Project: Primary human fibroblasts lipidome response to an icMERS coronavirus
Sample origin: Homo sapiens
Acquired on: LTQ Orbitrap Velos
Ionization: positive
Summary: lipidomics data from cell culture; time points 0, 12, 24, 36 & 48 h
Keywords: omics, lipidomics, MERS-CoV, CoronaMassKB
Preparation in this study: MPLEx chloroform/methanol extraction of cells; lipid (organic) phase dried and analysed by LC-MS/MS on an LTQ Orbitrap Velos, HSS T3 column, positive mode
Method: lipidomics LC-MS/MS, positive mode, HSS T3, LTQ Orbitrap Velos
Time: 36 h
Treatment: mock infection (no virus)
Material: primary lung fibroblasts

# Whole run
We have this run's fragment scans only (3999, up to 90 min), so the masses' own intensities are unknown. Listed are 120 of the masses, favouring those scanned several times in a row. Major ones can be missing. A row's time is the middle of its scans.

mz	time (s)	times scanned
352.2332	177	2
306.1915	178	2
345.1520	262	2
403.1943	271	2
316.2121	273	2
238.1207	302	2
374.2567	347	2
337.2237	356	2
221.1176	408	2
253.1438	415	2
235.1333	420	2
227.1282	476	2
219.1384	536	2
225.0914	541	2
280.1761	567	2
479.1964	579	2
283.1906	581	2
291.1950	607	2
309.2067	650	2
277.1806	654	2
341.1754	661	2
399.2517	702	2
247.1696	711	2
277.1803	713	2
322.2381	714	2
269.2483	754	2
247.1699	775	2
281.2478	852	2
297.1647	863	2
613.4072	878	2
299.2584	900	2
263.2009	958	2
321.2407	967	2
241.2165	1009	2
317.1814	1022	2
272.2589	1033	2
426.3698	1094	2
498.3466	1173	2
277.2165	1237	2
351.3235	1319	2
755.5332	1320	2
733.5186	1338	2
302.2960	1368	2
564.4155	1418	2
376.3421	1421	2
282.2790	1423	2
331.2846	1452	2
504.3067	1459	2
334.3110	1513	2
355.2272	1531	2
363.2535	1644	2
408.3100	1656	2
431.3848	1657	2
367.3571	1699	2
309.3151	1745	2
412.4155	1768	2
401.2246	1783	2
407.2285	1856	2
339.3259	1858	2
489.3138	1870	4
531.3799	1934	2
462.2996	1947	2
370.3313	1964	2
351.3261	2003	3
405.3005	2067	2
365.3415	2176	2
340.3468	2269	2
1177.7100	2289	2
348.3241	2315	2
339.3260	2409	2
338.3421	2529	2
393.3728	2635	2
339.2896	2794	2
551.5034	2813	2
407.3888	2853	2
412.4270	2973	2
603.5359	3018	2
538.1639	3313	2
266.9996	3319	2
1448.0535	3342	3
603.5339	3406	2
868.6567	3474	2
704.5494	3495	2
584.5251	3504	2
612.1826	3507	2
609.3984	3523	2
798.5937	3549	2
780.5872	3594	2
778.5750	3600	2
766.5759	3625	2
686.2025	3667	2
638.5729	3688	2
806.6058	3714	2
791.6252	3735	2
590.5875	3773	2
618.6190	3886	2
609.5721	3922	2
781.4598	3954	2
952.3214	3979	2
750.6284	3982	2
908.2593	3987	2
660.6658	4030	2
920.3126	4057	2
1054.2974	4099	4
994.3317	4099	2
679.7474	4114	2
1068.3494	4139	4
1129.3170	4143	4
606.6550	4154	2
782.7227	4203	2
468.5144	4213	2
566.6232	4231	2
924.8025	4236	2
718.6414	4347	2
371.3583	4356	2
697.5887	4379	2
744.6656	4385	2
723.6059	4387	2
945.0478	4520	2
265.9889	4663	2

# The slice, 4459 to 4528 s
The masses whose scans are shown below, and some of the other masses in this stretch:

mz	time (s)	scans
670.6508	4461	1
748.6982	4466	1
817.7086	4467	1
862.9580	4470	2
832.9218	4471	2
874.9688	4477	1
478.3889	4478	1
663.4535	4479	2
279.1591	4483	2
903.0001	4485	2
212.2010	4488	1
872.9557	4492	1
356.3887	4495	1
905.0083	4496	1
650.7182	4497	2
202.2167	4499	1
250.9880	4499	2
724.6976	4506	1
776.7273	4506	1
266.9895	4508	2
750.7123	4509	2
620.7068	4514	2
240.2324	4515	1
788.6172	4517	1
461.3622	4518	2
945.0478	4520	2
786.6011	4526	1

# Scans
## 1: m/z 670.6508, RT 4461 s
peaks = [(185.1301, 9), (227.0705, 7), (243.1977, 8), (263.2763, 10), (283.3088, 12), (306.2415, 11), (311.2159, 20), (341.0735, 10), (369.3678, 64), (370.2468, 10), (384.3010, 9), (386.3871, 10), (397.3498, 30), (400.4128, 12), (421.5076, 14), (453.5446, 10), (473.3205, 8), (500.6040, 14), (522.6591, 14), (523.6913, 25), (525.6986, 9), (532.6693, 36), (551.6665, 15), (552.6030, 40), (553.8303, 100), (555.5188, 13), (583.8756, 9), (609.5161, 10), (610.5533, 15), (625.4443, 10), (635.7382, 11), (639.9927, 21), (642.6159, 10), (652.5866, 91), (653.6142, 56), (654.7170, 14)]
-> Best ion formula, uncertain: C45H84NO2+. A better scan would help confirm this. Much of the strong signal is not assigned to this ion.

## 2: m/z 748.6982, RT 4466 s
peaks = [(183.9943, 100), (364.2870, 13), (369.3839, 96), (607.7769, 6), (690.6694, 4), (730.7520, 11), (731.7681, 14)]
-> Best ion formula, uncertain: C51H90NO2+. A better scan would help confirm this. Much of the strong signal is not assigned to this ion.

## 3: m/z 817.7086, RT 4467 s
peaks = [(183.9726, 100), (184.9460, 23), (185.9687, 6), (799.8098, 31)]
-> Best ion formula, uncertain: C47H96N2O6P+. What was isolated is the M+2 isotope of that ion.

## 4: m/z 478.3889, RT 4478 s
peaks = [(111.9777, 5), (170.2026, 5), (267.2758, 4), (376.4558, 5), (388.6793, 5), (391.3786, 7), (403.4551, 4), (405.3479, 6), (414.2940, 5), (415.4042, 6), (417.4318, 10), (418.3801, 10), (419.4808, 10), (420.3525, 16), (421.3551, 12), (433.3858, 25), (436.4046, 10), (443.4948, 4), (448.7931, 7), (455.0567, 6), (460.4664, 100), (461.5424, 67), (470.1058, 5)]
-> Best ion formula, uncertain: C29H52NO4+. A better scan would help confirm this. Much of the strong signal is not assigned to this ion.

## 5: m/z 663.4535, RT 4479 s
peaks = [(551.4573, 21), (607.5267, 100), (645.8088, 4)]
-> Ion formula C42H64O4P+; adduct and structure open. A better scan would help confirm this. Much of the strong signal is not assigned to this ion.

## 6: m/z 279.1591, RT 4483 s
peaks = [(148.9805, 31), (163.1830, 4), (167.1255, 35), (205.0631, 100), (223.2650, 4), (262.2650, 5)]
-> Ion formula C16H23O4+; adduct and structure open. A better scan would help confirm this. Much of the strong signal is not assigned to this ion.

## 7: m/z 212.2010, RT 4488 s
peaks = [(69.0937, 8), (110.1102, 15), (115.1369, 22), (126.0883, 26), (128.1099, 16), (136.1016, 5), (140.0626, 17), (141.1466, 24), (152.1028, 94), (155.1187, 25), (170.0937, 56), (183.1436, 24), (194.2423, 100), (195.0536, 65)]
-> Best ion formula, uncertain: C13H26NO+. A better scan would help confirm this. Much of the strong signal is not assigned to this ion.

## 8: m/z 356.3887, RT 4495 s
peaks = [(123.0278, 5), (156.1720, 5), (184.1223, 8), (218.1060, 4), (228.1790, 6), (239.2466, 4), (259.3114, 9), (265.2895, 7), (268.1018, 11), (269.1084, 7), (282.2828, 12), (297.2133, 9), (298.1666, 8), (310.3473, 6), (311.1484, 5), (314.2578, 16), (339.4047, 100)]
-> Ion formula C23H50NO+; adduct and structure open. A better scan would help confirm this. Much of the strong signal is not assigned to this ion.

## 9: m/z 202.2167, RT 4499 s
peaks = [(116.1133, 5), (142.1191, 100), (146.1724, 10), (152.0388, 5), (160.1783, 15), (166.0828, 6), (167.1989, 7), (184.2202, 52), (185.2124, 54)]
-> Best ion formula, uncertain: C12H28NO+. Much of the strong signal is not assigned to this ion.

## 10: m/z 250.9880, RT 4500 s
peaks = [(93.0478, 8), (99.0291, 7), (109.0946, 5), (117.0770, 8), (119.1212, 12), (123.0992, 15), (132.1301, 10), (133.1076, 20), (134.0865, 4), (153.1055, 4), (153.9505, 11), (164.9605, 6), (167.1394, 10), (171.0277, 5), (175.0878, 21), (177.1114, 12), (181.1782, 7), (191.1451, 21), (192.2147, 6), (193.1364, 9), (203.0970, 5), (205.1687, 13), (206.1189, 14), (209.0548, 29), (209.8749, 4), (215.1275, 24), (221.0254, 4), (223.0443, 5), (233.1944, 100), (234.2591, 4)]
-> Likely inorganic or metal-containing ion. A better scan would help confirm this.

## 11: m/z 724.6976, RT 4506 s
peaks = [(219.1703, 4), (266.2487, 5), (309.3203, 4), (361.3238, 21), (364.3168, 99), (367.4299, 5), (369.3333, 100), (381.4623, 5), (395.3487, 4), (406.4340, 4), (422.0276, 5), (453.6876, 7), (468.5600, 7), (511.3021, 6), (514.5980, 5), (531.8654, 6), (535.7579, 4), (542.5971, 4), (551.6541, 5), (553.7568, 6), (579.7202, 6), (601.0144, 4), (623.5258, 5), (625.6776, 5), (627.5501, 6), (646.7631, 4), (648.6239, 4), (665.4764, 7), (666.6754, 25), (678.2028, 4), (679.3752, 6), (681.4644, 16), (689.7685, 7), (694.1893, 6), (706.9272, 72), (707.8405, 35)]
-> Ion formula C49H90NO2+; adduct and structure open. A better scan would help confirm this. Much of the strong signal is not assigned to this ion.

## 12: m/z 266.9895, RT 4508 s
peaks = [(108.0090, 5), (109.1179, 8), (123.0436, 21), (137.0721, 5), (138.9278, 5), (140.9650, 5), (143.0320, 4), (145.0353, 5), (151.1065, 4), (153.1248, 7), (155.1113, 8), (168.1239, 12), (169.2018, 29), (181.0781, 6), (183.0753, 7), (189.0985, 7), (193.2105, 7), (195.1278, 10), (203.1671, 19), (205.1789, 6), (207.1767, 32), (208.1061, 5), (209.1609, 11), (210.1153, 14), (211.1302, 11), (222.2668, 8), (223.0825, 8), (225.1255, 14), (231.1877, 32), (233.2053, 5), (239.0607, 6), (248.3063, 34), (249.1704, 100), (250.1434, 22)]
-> Likely inorganic or metal-containing ion. A better scan would help confirm this.

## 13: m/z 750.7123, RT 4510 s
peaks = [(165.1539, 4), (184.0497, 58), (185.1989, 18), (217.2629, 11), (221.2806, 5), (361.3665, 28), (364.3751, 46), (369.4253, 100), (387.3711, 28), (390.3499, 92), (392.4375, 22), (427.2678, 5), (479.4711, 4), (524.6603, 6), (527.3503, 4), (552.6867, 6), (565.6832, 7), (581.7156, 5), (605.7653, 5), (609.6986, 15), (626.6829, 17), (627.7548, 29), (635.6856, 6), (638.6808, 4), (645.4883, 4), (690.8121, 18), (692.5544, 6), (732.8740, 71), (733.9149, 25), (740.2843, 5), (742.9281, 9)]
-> Best ion formula, uncertain: C51H92NO2+. A better scan would help confirm this. Much of the strong signal is not assigned to this ion.

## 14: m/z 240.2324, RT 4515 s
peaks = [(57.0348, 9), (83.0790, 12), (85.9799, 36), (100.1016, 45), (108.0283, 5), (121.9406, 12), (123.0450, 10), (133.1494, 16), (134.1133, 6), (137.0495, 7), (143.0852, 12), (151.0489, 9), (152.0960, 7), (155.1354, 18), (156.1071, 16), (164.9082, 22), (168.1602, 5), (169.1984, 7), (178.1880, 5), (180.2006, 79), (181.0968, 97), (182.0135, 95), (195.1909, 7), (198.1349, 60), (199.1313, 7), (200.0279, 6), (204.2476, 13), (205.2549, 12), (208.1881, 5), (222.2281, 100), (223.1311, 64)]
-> Best ion formula, uncertain: C15H30NO+. Much of the strong signal is not assigned to this ion.

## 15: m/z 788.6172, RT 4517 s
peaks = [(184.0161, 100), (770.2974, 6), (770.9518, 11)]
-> Tentatively the lipid PC 36:1 (C44H86NO8P, [M+H]+). A better scan would help confirm this.
Assigned peaks:
m/z 184.0161 C7H7NO3P+

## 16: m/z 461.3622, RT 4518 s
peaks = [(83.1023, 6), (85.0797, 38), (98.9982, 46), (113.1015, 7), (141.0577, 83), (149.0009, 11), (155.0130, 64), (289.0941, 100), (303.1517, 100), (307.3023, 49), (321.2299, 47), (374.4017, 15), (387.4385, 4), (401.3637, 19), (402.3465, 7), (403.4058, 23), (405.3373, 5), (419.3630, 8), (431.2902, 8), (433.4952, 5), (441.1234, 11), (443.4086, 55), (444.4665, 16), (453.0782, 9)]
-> Best ion formula, uncertain: C29H49O4+. A better scan would help confirm this. Much of the strong signal is not assigned to this ion.

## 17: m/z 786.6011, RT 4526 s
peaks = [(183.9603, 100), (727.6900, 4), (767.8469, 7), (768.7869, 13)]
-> Best ion formula, uncertain: C44H85NO8P+. Much of the strong signal is not assigned to this ion.

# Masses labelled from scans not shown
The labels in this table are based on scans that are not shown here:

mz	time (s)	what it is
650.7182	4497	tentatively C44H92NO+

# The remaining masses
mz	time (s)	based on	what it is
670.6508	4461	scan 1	tentatively C45H84NO2+ (the spectrum may be mixed)
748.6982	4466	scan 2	tentatively C51H90NO2+ (the spectrum may be mixed)
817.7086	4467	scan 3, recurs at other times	perhaps an isotope peak of C47H96N2O6P+ (perhaps background, or a peak's tail)
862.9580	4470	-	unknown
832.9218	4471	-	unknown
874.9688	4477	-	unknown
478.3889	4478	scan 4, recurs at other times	tentatively C29H52NO4+ (the spectrum may be mixed) (perhaps background, or a peak's tail)
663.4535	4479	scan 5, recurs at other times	probably C42H64O4P+ (the spectrum may be mixed) (perhaps background, or a peak's tail)
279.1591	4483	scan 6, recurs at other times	probably C16H23O4+ (the spectrum may be mixed) (perhaps background, or a peak's tail)
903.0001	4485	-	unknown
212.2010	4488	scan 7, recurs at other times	tentatively C13H26NO+ (the spectrum may be mixed) (perhaps background, or a peak's tail)
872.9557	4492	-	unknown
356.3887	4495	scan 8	probably C23H50NO+ (the spectrum may be mixed)
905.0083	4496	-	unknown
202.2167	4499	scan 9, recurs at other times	tentatively C12H28NO+ (the spectrum may be mixed) (perhaps background, or a peak's tail)
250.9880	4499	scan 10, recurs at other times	probably an inorganic or metal-containing ion (perhaps background, or a peak's tail)
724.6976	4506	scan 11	probably C49H90NO2+ (the spectrum may be mixed)
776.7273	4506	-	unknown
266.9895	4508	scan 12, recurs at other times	probably an inorganic or metal-containing ion (perhaps background, or a peak's tail)
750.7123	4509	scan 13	tentatively C51H92NO2+ (the spectrum may be mixed)
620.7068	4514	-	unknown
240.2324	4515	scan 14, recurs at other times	tentatively C15H30NO+ (the spectrum may be mixed) (perhaps background, or a peak's tail)
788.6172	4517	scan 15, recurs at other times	tentatively PC 36:1, C44H86NO8P [M+H]+ (perhaps background, or a peak's tail)
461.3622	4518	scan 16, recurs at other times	tentatively C29H49O4+ (the spectrum may be mixed) (perhaps background, or a peak's tail)
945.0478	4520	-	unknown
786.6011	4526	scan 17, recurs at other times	tentatively C44H85NO8P+ (the spectrum may be mixed) (perhaps background, or a peak's tail)